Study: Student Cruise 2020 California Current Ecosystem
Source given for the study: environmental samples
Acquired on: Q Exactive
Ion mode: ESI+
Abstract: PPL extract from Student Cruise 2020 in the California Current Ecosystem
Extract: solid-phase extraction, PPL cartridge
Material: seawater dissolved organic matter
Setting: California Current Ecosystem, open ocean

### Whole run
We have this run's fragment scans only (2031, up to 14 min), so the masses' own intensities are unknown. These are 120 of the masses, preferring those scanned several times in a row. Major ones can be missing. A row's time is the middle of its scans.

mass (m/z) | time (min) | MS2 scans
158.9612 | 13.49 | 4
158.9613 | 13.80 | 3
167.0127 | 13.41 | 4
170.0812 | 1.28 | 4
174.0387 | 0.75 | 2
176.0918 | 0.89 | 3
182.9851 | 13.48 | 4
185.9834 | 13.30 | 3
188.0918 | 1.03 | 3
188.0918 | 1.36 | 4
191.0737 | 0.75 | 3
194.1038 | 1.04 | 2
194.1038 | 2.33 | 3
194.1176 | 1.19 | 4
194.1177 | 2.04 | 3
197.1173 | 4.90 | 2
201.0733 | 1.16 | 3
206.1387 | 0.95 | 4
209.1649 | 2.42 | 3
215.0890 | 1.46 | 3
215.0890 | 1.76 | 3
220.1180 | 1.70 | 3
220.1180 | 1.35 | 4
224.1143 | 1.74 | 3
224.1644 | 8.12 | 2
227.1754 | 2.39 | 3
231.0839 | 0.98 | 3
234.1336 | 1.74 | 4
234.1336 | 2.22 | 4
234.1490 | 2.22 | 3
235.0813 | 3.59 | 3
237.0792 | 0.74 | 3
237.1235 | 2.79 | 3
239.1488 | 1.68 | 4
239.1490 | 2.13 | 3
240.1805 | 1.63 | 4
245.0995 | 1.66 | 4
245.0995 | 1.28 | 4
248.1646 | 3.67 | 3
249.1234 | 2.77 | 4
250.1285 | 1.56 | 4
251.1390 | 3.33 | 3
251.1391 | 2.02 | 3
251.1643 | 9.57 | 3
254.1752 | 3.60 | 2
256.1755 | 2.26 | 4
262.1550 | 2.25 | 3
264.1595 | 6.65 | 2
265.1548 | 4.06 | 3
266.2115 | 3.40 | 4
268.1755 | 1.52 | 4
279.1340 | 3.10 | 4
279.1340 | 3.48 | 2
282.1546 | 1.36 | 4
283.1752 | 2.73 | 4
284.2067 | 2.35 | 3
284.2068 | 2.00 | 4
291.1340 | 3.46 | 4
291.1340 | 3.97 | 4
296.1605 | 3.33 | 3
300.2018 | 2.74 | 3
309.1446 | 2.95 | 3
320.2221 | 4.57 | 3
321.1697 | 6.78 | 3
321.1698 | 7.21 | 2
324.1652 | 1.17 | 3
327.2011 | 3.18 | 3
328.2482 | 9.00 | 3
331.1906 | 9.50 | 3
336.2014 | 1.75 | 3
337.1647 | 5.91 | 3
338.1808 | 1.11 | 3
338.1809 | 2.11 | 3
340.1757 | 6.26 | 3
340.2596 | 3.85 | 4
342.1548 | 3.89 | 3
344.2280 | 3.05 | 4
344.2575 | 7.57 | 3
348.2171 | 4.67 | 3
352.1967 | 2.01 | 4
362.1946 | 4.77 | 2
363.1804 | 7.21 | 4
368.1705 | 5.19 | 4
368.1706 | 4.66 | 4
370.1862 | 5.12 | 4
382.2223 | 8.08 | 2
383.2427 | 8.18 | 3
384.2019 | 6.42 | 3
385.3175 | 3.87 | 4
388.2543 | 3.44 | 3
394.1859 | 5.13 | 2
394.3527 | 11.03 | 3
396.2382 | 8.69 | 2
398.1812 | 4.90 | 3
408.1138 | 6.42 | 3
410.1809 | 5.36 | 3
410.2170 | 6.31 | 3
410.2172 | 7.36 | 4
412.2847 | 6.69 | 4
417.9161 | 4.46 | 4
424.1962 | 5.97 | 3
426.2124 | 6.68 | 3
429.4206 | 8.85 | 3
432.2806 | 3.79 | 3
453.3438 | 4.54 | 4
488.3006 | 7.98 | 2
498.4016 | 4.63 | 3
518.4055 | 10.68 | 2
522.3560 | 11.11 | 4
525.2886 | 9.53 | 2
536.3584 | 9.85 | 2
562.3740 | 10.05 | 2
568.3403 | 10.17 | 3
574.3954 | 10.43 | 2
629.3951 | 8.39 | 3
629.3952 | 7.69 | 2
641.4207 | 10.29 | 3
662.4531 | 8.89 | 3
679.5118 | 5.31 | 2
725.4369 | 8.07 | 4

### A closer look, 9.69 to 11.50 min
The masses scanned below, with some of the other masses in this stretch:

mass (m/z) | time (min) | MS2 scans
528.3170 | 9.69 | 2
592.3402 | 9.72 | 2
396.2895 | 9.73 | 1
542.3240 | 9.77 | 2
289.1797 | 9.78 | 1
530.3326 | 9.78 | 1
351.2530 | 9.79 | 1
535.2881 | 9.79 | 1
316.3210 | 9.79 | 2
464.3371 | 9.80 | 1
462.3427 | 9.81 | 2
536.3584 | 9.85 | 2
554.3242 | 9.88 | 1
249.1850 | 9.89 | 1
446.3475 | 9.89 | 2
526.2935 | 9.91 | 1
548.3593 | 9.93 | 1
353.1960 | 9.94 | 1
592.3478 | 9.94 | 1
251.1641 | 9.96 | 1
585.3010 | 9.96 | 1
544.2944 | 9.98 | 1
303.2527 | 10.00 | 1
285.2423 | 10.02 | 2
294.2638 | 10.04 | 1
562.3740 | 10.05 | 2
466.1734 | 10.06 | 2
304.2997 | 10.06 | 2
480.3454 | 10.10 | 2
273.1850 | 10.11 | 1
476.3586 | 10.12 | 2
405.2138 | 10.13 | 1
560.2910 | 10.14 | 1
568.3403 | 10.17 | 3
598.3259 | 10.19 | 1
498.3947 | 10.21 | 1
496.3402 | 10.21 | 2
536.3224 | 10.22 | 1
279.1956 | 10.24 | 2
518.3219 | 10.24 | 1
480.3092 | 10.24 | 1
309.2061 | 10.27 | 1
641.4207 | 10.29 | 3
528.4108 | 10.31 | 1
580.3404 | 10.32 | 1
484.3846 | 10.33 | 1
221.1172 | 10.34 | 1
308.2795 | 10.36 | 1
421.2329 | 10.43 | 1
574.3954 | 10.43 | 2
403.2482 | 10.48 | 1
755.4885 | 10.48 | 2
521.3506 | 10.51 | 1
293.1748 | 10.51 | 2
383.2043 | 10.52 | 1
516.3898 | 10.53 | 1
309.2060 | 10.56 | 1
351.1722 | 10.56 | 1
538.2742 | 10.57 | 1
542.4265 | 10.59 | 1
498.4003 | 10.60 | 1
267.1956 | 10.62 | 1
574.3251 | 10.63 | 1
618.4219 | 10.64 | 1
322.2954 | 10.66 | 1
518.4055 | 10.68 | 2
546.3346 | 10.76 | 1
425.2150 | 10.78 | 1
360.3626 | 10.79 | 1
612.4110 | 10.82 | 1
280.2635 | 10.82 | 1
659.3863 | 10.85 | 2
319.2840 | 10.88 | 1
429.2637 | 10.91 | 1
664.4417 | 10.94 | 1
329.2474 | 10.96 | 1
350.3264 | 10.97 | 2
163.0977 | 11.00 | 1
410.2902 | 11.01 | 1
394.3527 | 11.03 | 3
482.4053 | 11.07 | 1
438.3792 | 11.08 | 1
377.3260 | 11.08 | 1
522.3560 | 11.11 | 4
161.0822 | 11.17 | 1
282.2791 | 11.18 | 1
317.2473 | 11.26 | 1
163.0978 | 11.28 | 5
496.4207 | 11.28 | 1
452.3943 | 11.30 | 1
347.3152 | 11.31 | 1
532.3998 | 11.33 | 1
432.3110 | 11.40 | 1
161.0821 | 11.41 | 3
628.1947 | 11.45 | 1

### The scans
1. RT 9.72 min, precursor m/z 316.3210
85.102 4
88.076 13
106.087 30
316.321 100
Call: The ion is C19H42NO2+. (p = 1.00).
Assigned peaks:
- 85.102 = C6H13+
- 316.321 = C19H42NO2+ precursor

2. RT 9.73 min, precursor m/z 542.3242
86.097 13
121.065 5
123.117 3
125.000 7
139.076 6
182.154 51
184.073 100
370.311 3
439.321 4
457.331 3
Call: Level 3: LPC 20:5 | C28H48NO7P | [M+H]+.
Assigned peaks:
- 86.097 = C5H12N+
- 121.065 = C8H9O+
- 125.000 = C2H6O4P+
- 139.076 = C8H11O2+
- 182.154 = C11H20NO+
- 184.073 = C5H15NO4P+

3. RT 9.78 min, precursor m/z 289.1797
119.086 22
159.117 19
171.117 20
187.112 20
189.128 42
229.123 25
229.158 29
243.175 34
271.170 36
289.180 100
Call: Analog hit: 7-hydroxy-1,4a-dimethyl-9-oxo-7-propan-2-yl-2,3,4,4b,5,6,10,10a-octahydrophenanthrene-1-carboxylic acid | CC(C)C1(O)C=C2C(=O)CC3C(C)(C(=O)O)CCCC3(C)C2CC1 | [M+H-H2O]+ | delta -28.0313 | -C2H4. (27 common, 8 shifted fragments) Ion formula C18H25O3+. Treat the relationship as a lead only.
Assigned peaks:
- 119.086 = C9H11+
- 159.117 = C12H15+
- 171.117 = C13H15+
- 187.112 = C13H15O+
- 189.128 = C13H17O+
- 243.175 = C17H23O+ (CH2O2 lost)
- 271.170 = C18H23O2+ (H2O lost)
- 289.180 = C18H25O3+ precursor

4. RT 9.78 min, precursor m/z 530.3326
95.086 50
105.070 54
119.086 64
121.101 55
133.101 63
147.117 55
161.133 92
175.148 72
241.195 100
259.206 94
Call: Ion C27H48NO9+, likely [M+NH4]+ of C27H44O9; structure open. (p = 0.97).
Assigned peaks:
- 95.086 = C7H11+
- 105.070 = C8H9+
- 119.086 = C9H11+
- 121.101 = C9H13+
- 147.117 = C11H15+
- 161.133 = C12H17+
- 175.148 = C13H19+
- 241.195 = C18H25+
- 259.206 = C18H27O+

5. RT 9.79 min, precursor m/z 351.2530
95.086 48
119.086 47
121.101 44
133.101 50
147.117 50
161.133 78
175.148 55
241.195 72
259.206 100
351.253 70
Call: The ion is C21H35O4+. (p = 1.00).
Assigned peaks:
- 95.086 = C7H11+
- 119.086 = C9H11+
- 121.101 = C9H13+
- 147.117 = C11H15+
- 161.133 = C12H17+
- 175.148 = C13H19+
- 241.195 = C18H25+
- 259.206 = C18H27O+ (C3H8O3 lost)
- 351.253 = C21H35O4+ precursor

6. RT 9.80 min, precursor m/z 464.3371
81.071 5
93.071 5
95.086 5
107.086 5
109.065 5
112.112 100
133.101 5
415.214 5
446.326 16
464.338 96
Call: The ion is C27H46NO5+. (p = 0.94). Likely class: Steroids and steroid derivatives.
Assigned peaks:
- 81.071 = C6H9+
- 93.071 = C7H9+
- 95.086 = C7H11+
- 107.086 = C8H11+
- 109.065 = C7H9O+
- 112.112 = C7H14N+
- 464.338 = C27H46NO5+ precursor

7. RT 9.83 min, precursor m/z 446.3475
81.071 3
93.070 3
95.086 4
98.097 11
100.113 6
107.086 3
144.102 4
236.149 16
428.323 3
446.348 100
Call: Fragments are those of a lyso-DGTS or lyso-DGTA betaine lipid. Mass fits LDGTS 14:0, C24H47NO6, as [M+H]+.
Assigned peaks:
- 81.071 = C6H9+
- 93.070 = C7H9+
- 95.086 = C7H11+
- 98.097 = C6H12N+
- 100.113 = C6H14N+
- 107.086 = C8H11+
- 144.102 = C7H14NO2+
- 236.149 = C10H22NO5+
- 446.348 = C24H48NO6+ precursor

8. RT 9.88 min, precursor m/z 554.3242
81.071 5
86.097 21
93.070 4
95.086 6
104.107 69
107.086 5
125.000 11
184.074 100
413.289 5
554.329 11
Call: Lipid: LPC 21:6 (C29H48NO7P, [M+H]+). Double-bond position and branching are not determined.
Assigned peaks:
- 81.071 = C6H9+
- 86.097 = C5H12N+
- 93.070 = C7H9+
- 95.086 = C7H11+
- 104.107 = C5H14NO+
- 107.086 = C8H11+
- 125.000 = C2H6O4P+
- 184.074 = C5H15NO4P+
- 554.329 = C29H49NO7P+ precursor

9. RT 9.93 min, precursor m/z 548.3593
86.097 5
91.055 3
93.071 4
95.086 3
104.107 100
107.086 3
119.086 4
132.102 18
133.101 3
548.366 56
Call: Formula candidates: C31H50NO7+, score 0.56. Under C31H50NO7+: peaks explained: 132.102 C6H14NO2+, 104.107 C5H14NO+, 93.071 C7H9+, 86.097 C5H12N+. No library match.

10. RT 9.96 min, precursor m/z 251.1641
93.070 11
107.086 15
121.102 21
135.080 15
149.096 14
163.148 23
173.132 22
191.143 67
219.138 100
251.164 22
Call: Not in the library, but it fragments like Methyl jasmonate (CCC=CCC1C(=O)CCC1CC(=O)OC) offset by +26.0157 = +C2H2. (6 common, 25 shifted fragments) Formula C15H22O3, [M+H]+. The scaffold is a hypothesis.
Assigned peaks:
- 93.070 = C7H9+
- 107.086 = C8H11+
- 121.102 = C9H13+
- 135.080 = C9H11O+
- 149.096 = C10H13O+
- 173.132 = C13H17+ (C2H6O3 lost)
- 191.143 = C13H19O+ (C2H4O2 lost)
- 219.138 = C14H19O2+ (CH4O lost)
- 251.164 = C15H23O3+ precursor

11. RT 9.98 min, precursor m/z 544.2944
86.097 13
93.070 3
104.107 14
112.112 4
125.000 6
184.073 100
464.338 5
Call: Formula candidates: C27H46NO8S+, score 0.83. Under C27H46NO8S+: assigned ions: 464.338 C27H46NO5+, 104.107 C5H14NO+, 86.097 C5H12N+. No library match.

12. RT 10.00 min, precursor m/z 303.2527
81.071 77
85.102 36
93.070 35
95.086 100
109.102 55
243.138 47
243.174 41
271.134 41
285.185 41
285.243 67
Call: Ion C17H35O4+, likely [M+H]+ of C17H34O4; structure open. (p = 0.93).
Assigned peaks:
- 81.071 = C6H9+
- 85.102 = C6H13+
- 93.070 = C7H9+
- 95.086 = C7H11+
- 109.102 = C8H13+
- 285.243 = C17H33O3+ (H2O lost)

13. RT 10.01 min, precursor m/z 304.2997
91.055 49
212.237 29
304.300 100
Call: [M]+ of C21H38N: Benzododecinium, CCCCCCCCCCCC[N+](C)(C)Cc1ccccc1, or an isomer much like it. (p = 0.97).
Assigned peaks:
- 91.055 = C7H7+
- 212.237 = C14H30N+ (C7H8 lost)
- 304.300 = C21H38N+ precursor

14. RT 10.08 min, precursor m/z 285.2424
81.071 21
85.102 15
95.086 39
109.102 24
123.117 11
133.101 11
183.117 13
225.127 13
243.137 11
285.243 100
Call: Appears at about the same time as scan 12, and the two masses fit one molecule, C17H34O4, as [M+H]+ there and [M+H-H2O]+ here. The ion is then C17H33O3+.
Assigned peaks:
- 81.071 = C6H9+
- 85.102 = C6H13+
- 95.086 = C7H11+
- 109.102 = C8H13+
- 123.117 = C9H15+
- 285.243 = C17H33O3+ precursor

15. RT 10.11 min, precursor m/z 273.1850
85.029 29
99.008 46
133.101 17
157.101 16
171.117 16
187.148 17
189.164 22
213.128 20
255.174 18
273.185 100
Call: The ion is C18H25O2+. (p = 0.99).
Assigned peaks:
- 85.029 = C4H5O2+
- 157.101 = C12H13+
- 171.117 = C13H15+
- 187.148 = C14H19+ (C4H6O2 lost)
- 189.164 = C14H21+ (C4H4O2 lost)
- 213.128 = C15H17O+ (C3H8O lost)
- 255.174 = C18H23O+ (H2O lost)
- 273.185 = C18H25O2+ precursor

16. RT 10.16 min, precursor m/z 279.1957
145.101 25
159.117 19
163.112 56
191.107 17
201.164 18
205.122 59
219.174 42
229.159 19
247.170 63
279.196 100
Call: The ion is C17H27O3+. (p = 1.00).
Assigned peaks:
- 145.101 = C11H13+
- 159.117 = C12H15+
- 163.112 = C11H15O+
- 191.107 = C12H15O2+ (C5H12O lost)
- 201.164 = C15H21+ (C2H6O3 lost)
- 205.122 = C13H17O2+ (C4H10O lost)
- 219.174 = C15H23O+ (C2H4O2 lost)
- 229.159 = C16H21O+
- 247.170 = C16H23O2+ (CH4O lost)
- 279.196 = C17H27O3+ precursor

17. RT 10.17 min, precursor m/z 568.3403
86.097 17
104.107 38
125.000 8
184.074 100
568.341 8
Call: Fragments are those of a lysophosphatidylcholine. Mass fits LPC 22:6, C30H50NO7P, as [M+H]+. Double-bond position and branching are not determined.
Assigned peaks:
- 86.097 = C5H12N+
- 104.107 = C5H14NO+
- 125.000 = C2H6O4P+
- 184.074 = C5H15NO4P+
- 568.341 = C30H51NO7P+ precursor

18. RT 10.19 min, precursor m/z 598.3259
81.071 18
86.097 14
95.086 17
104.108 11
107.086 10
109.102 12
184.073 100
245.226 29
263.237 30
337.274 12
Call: Small ions: 109.102 C8H13+, 107.086 C8H11+, 104.108 C5H14NO+, 95.086 C7H11+, 86.097 C5H12N+, 81.071 C6H9+. No formula scored well. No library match.

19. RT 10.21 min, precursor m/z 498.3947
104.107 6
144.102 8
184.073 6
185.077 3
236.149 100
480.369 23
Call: Small ions: 144.102 C7H14NO2+, 104.107 C5H14NO+. No formula scored well. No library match.

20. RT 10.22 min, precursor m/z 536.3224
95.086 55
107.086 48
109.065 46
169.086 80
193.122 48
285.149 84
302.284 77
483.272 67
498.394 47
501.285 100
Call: The ion is C29H46NO8+. (p = 0.99).
Assigned peaks:
- 95.086 = C7H11+
- 107.086 = C8H11+
- 109.065 = C7H9O+
- 169.086 = C9H13O3+
- 193.122 = C12H17O2+
- 285.149 = C18H21O3+

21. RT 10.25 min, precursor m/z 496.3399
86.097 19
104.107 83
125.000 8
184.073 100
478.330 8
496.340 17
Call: lysophosphatidylcholine; LPC 16:0; C24H50NO7P; [M+H]+. The spectrum gives chain length, not branching or attachment site.
Assigned peaks:
- 86.097 = C5H12N+
- 104.107 = C5H14NO+
- 125.000 = C2H6O4P+
- 184.073 = C5H15NO4P+
- 478.330 = C24H49NO6P+ (H2O lost)
- 496.340 = C24H51NO7P+ precursor

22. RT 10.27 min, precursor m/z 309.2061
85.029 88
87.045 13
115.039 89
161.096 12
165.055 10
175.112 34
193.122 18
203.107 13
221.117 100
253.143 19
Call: Ion C18H29O4+, likely [M+H]+ of C18H28O4; structure open. (p = 0.83).
Assigned peaks:
- 85.029 = C4H5O2+
- 87.045 = C4H7O2+
- 115.039 = C5H7O3+
- 161.096 = C11H13O+
- 165.055 = C9H9O3+
- 175.112 = C12H15O+
- 193.122 = C12H17O2+
- 221.117 = C13H17O3+ (C5H12O lost)
- 253.143 = C14H21O4+ (C4H8 lost)

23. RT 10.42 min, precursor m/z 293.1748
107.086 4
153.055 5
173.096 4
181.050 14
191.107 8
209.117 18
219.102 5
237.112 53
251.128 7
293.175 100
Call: Ion C17H25O4+, likely [M+H]+ of C17H24O4; structure open. (p = 0.79).
Assigned peaks:
- 107.086 = C8H11+
- 153.055 = C8H9O3+
- 173.096 = C12H13O+
- 181.050 = C9H9O4+
- 191.107 = C12H15O2+
- 209.117 = C12H17O3+ (C5H8O lost)
- 219.102 = C13H15O3+ (C4H10O lost)
- 237.112 = C13H17O4+ (C4H8 lost)
- 251.128 = C14H19O4+ (C3H6 lost)
- 293.175 = C17H25O4+ precursor

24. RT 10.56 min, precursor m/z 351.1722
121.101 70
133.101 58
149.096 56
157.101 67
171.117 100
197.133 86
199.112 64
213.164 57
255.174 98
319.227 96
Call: Small ions: 171.117 C13H15+, 157.101 C12H13+, 149.096 C10H13O+, 121.101 C9H13+. No formula scored well. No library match.

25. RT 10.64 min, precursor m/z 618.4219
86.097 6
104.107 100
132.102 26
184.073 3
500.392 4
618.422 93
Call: Small ions: 132.102 C6H14NO2+, 104.107 C5H14NO+, 86.097 C5H12N+. Formula candidates: C32H60NO10+, score 0.70. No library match.

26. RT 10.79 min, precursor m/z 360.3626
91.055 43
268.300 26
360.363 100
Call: [M]+ of C25H46N: Cetalkonium, CCCCCCCCCCCCCCCC[N+](C)(C)Cc1ccccc1, or an isomer much like it. (p = 0.97). Likely class: Benzene and substituted derivatives.
Assigned peaks:
- 91.055 = C7H7+
- 268.300 = C18H38N+ (C7H8 lost)
- 360.363 = C25H46N+ precursor

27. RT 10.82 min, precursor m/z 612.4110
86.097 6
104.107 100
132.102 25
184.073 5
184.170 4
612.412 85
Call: Small ions: 132.102 C6H14NO2+, 104.107 C5H14NO+, 86.097 C5H12N+. Formula candidates: C33H58NO9+, score 0.76. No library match.

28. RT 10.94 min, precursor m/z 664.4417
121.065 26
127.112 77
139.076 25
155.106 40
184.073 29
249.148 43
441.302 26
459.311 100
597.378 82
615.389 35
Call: Ion C37H62NO9+, likely [M+NH4]+ of C37H58O9; structure open. (p = 0.81).
Assigned peaks:
- 121.065 = C8H9O+
- 127.112 = C8H15O+
- 139.076 = C8H11O2+
- 155.106 = C9H15O2+
- 441.302 = C28H41O4+
- 459.311 = C28H43O5+

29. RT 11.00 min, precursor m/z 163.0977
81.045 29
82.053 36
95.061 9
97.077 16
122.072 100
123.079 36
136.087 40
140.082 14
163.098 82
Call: The ion is C8H11N4+. (p = 1.00).
Assigned peaks:
- 81.045 = C4H5N2+ (C4H6N2 lost)
- 95.061 = C5H7N2+ (C3H4N2 lost)
- 97.077 = C5H9N2+ (C3H2N2 lost)
- 122.072 = C6H8N3+ (C2H3N lost)
- 123.079 = C6H9N3+•
- 136.087 = C7H10N3+ (HCN lost)
- 163.098 = C8H11N4+ precursor

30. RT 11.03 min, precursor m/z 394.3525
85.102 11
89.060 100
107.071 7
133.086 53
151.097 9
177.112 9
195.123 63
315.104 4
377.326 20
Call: Ion C21H48NO5+, likely [M+NH4]+ of C21H44O5; structure open. (p = 0.96). Likely class: Organooxygen compounds.
Assigned peaks:
- 85.102 = C6H13+
- 107.071 = C4H11O3+
- 151.097 = C6H15O4+
- 195.123 = C8H19O5+
Possible structures for C21H44O5 [M+NH4]+ (probability):
- 2-[2-[2-(2-tridecoxyethoxy)ethoxy]ethoxy]ethanol, CCCCCCCCCCCCCOCCOCCOCCOCCO: 13%
- 2-[2-[2-(2-tridecan-7-yloxyethoxy)ethoxy]ethoxy]ethanol, CCCCCCC(CCCCCC)OCCOCCOCCOCCO: 6%
- CCCCCCCCCCCC(C)OCCOCCOCCOCCO (in silico): 4%
- something else: 77%

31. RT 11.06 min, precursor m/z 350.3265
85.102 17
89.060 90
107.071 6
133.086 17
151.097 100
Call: Ion C19H44NO4+, likely [M+NH4]+ of C19H40O4; structure open. (p = 0.94).
Assigned peaks:
- 85.102 = C6H13+
- 107.071 = C4H11O3+
- 151.097 = C6H15O4+
Possible structures for C19H40O4 [M+NH4]+ (probability):
- 2-[2-(2-tridecoxyethoxy)ethoxy]ethanol, CCCCCCCCCCCCCOCCOCCOCCO: 50%
- 2-[2-(2-tridecan-2-yloxyethoxy)ethoxy]ethanol, CCCCCCCCCCCC(C)OCCOCCOCCO: 9%
- something else: 41%

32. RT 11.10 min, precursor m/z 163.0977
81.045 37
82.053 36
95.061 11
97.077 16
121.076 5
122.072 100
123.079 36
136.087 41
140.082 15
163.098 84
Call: The ion is C8H11N4+. (p = 1.00).
Assigned peaks:
- 81.045 = C4H5N2+ (C4H6N2 lost)
- 95.061 = C5H7N2+ (C3H4N2 lost)
- 97.077 = C5H9N2+ (C3H2N2 lost)
- 121.076 = C7H9N2+ (CH2N2 lost)
- 122.072 = C6H8N3+ (C2H3N lost)
- 123.079 = C6H9N3+•
- 136.087 = C7H10N3+ (HCN lost)
- 163.098 = C8H11N4+ precursor

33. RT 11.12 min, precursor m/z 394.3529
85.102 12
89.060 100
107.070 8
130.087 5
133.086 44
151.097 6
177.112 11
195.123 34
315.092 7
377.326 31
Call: Ion C21H48NO5+, likely [M+NH4]+ of C21H44O5; structure open. (p = 0.94).
Assigned peaks:
- 85.102 = C6H13+
- 107.070 = C4H11O3+
- 151.097 = C6H15O4+
- 195.123 = C8H19O5+
- 377.326 = C21H45O5+ (NH3 lost)
Possible structures for C21H44O5 [M+NH4]+ (probability):
- 2-[2-[2-(2-tridecoxyethoxy)ethoxy]ethoxy]ethanol, CCCCCCCCCCCCCOCCOCCOCCOCCO: 13%
- 2-[2-[2-(2-tridecan-7-yloxyethoxy)ethoxy]ethoxy]ethanol, CCCCCCC(CCCCCC)OCCOCCOCCOCCO: 6%
- CCCCCCCCCCCC(C)OCCOCCOCCOCCO (in silico): 4%
- something else: 77%

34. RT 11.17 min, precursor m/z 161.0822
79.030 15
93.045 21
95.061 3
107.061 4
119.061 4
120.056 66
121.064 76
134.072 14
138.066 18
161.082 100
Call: The ion is C8H9N4+. (p = 1.00).
Assigned peaks:
- 79.030 = C4H3N2+ (C4H6N2 lost)
- 93.045 = C5H5N2+ (C3H4N2 lost)
- 95.061 = C5H7N2+ (C3H2N2 lost)
- 107.061 = C6H7N2+ (C2H2N2 lost)
- 119.061 = C7H7N2+ (CH2N2 lost)
- 120.056 = C6H6N3+ (C2H3N lost)
- 121.064 = C6H7N3+•
- 134.072 = C7H8N3+ (HCN lost)
- 161.082 = C8H9N4+ precursor

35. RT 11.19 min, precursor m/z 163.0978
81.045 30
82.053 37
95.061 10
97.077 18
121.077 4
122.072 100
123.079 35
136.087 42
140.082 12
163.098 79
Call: The ion is C8H11N4+. (p = 1.00).
Assigned peaks:
- 81.045 = C4H5N2+ (C4H6N2 lost)
- 95.061 = C5H7N2+ (C3H4N2 lost)
- 97.077 = C5H9N2+ (C3H2N2 lost)
- 121.077 = C7H9N2+ (CH2N2 lost)
- 122.072 = C6H8N3+ (C2H3N lost)
- 123.079 = C6H9N3+•
- 136.087 = C7H10N3+ (HCN lost)
- 163.098 = C8H11N4+ precursor

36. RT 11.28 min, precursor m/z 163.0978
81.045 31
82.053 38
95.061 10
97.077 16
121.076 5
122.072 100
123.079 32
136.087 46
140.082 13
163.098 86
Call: The ion is C8H11N4+. (p = 1.00).
Assigned peaks:
- 81.045 = C4H5N2+ (C4H6N2 lost)
- 95.061 = C5H7N2+ (C3H4N2 lost)
- 97.077 = C5H9N2+ (C3H2N2 lost)
- 121.076 = C7H9N2+ (CH2N2 lost)
- 122.072 = C6H8N3+ (C2H3N lost)
- 123.079 = C6H9N3+•
- 136.087 = C7H10N3+ (HCN lost)
- 163.098 = C8H11N4+ precursor

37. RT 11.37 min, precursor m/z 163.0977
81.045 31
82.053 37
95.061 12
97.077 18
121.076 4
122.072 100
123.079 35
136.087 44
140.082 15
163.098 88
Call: The ion is C8H11N4+. (p = 1.00).
Assigned peaks:
- 81.045 = C4H5N2+ (C4H6N2 lost)
- 95.061 = C5H7N2+ (C3H4N2 lost)
- 97.077 = C5H9N2+ (C3H2N2 lost)
- 121.076 = C7H9N2+ (CH2N2 lost)
- 122.072 = C6H8N3+ (C2H3N lost)
- 123.079 = C6H9N3+•
- 136.087 = C7H10N3+ (HCN lost)
- 163.098 = C8H11N4+ precursor

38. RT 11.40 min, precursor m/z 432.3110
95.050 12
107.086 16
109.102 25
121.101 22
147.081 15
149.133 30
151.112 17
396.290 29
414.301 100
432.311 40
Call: The ion is C26H42NO4+. (p = 1.00).
Assigned peaks:
- 95.050 = C6H7O+
- 107.086 = C8H11+
- 109.102 = C8H13+
- 121.101 = C9H13+
- 147.081 = C10H11O+
- 149.133 = C11H17+
- 151.112 = C10H15O+
- 396.290 = C26H38NO2+ (2 H2O lost)
- 414.301 = C26H40NO3+ (H2O lost)
- 432.311 = C26H42NO4+ precursor

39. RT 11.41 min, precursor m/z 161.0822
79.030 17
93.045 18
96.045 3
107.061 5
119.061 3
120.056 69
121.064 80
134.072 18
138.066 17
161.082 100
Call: The ion is C8H9N4+. (p = 1.00).
Assigned peaks:
- 79.030 = C4H3N2+ (C4H6N2 lost)
- 93.045 = C5H5N2+ (C3H4N2 lost)
- 107.061 = C6H7N2+ (C2H2N2 lost)
- 120.056 = C6H6N3+ (C2H3N lost)
- 121.064 = C6H7N3+•
- 134.072 = C7H8N3+ (HCN lost)
- 161.082 = C8H9N4+ precursor

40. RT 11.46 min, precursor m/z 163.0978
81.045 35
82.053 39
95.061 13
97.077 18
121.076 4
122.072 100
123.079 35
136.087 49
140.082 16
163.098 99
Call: The ion is C8H11N4+. (p = 1.00).
Assigned peaks:
- 81.045 = C4H5N2+ (C4H6N2 lost)
- 95.061 = C5H7N2+ (C3H4N2 lost)
- 97.077 = C5H9N2+ (C3H2N2 lost)
- 121.076 = C7H9N2+ (CH2N2 lost)
- 122.072 = C6H8N3+ (C2H3N lost)
- 123.079 = C6H9N3+•
- 136.087 = C7H10N3+ (HCN lost)
- 163.098 = C8H11N4+ precursor

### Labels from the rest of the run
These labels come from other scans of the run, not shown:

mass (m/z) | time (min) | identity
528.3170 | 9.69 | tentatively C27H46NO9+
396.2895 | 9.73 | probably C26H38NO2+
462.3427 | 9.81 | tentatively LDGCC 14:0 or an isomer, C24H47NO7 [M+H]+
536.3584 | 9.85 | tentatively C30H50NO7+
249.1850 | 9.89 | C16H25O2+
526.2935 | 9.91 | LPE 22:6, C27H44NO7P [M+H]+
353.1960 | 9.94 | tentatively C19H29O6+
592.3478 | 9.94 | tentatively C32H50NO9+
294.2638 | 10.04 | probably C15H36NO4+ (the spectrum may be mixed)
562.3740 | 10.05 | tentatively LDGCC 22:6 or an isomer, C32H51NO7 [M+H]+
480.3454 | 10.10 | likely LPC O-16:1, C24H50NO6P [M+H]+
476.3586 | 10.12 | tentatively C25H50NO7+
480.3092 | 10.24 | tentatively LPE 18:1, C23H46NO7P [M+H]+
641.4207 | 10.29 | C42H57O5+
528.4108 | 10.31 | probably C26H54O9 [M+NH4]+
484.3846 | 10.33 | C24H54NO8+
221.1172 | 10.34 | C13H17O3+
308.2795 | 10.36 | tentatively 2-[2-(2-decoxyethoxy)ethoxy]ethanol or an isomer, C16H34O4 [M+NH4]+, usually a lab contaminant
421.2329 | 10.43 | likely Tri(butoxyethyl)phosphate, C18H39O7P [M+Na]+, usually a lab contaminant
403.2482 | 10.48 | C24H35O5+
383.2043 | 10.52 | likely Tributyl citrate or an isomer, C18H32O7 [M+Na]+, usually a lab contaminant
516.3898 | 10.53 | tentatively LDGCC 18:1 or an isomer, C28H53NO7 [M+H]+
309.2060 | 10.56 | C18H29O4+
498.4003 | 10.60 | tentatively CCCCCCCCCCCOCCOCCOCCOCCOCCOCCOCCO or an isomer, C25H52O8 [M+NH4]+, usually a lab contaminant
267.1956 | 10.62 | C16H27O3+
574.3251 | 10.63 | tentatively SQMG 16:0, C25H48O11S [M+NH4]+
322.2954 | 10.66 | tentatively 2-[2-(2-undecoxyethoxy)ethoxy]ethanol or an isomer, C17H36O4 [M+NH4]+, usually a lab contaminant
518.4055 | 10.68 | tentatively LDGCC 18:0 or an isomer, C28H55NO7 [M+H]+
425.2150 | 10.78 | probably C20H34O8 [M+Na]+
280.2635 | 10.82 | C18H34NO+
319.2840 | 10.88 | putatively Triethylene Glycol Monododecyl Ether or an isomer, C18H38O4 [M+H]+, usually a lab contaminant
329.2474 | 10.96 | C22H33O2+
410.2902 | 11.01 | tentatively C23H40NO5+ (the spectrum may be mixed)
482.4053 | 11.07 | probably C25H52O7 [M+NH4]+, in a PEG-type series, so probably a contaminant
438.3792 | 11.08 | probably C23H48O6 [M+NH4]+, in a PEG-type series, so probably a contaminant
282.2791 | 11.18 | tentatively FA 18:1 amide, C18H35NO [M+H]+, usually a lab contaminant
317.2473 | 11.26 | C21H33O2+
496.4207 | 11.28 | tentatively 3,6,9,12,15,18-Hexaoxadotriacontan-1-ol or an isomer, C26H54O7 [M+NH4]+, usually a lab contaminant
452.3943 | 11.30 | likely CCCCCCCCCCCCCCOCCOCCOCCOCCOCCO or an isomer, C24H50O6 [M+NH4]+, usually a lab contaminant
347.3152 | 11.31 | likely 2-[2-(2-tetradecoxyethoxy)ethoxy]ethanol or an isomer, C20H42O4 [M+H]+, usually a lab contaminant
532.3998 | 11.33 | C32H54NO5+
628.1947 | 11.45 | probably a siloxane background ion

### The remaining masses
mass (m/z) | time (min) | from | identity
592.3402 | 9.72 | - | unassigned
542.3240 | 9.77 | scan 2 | LPC 20:5, C28H48NO7P [M+H]+
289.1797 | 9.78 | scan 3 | C18H25O3+
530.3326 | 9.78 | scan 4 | probably C27H44O9 [M+NH4]+
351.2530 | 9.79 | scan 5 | C21H35O4+
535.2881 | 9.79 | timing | probably [M+Na]+ of the molecule that gives 530.3326 (C27H44O9)
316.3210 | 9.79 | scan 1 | C19H42NO2+
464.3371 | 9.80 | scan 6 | C27H46NO5+
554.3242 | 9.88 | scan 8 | LPC 21:6, C29H48NO7P [M+H]+
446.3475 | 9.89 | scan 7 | LDGTS 14:0, C24H47NO6 [M+H]+
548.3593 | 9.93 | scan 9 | unassigned
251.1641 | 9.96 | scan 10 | probably C15H22O3 [M+H]+
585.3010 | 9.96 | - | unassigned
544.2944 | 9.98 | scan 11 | unassigned
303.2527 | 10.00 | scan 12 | probably C17H34O4 [M+H]+
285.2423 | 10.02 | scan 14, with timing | probably [M+H-H2O]+ of the molecule that gives 303.2527 (C17H34O4)
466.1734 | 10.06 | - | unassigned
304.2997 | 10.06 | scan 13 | Benzododecinium or an isomer, C21H38N [M]+, usually a lab contaminant
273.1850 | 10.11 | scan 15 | C18H25O2+
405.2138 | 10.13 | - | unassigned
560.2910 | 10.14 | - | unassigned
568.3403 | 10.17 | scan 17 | LPC 22:6, C30H50NO7P [M+H]+
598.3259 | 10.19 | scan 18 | unassigned
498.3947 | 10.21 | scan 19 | unassigned
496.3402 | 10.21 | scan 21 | LPC 16:0, C24H50NO7P [M+H]+
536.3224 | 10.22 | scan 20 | C29H46NO8+
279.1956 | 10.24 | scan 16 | C17H27O3+
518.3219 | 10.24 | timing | probably [M+Na]+ of the molecule that gives 496.3402 (LPC 16:0)
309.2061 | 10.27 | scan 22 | probably C18H28O4 [M+H]+
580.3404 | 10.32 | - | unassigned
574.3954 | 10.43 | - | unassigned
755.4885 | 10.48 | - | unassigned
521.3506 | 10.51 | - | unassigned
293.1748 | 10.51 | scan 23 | probably C17H24O4 [M+H]+
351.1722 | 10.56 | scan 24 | unassigned
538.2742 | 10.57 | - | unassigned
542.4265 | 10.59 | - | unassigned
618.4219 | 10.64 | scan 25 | unassigned
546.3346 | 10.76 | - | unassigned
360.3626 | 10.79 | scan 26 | Cetalkonium or an isomer, C25H46N [M]+, usually a lab contaminant
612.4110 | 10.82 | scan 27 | unassigned
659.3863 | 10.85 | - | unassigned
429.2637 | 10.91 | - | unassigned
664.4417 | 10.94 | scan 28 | probably C37H58O9 [M+NH4]+
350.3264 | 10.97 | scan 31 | probably C19H40O4 [M+NH4]+, in a PEG-type series, so probably a contaminant
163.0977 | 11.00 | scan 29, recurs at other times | C8H11N4+ (perhaps background, or a peak's tail)
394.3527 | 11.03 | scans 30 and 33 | probably C21H44O5 [M+NH4]+, in a PEG-type series, so probably a contaminant
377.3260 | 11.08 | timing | probably [M+H]+ of the molecule that gives 394.3527 (C21H44O5), in a PEG-type series, so probably a contaminant
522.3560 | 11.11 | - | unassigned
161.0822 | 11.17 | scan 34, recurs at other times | C8H9N4+ (perhaps background, or a peak's tail)
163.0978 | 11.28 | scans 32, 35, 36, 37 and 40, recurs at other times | C8H11N4+ (perhaps background, or a peak's tail)
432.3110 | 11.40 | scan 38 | C26H42NO4+
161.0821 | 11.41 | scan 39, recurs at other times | C8H9N4+ (perhaps background, or a peak's tail)

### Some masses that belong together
- At 9.78 min, 2 masses probably come from one molecule, C27H44O9: 530.3326 [M+NH4]+ and 535.2881 [M+Na]+.
- At 10.00 min, 2 masses probably come from one molecule, C17H34O4: 303.2527 [M+H]+ and 285.2423 [M+H-H2O]+.
- At 10.21 min, 2 masses probably come from one molecule, LPC 16:0 (C24H50NO7P): 496.3402 [M+H]+ and 518.3219 [M+Na]+.
- At 11.03 min, 2 masses probably come from one molecule, C21H44O5, in a PEG-type series, so probably a contaminant: 394.3527 [M+NH4]+ and 377.3260 [M+H]+.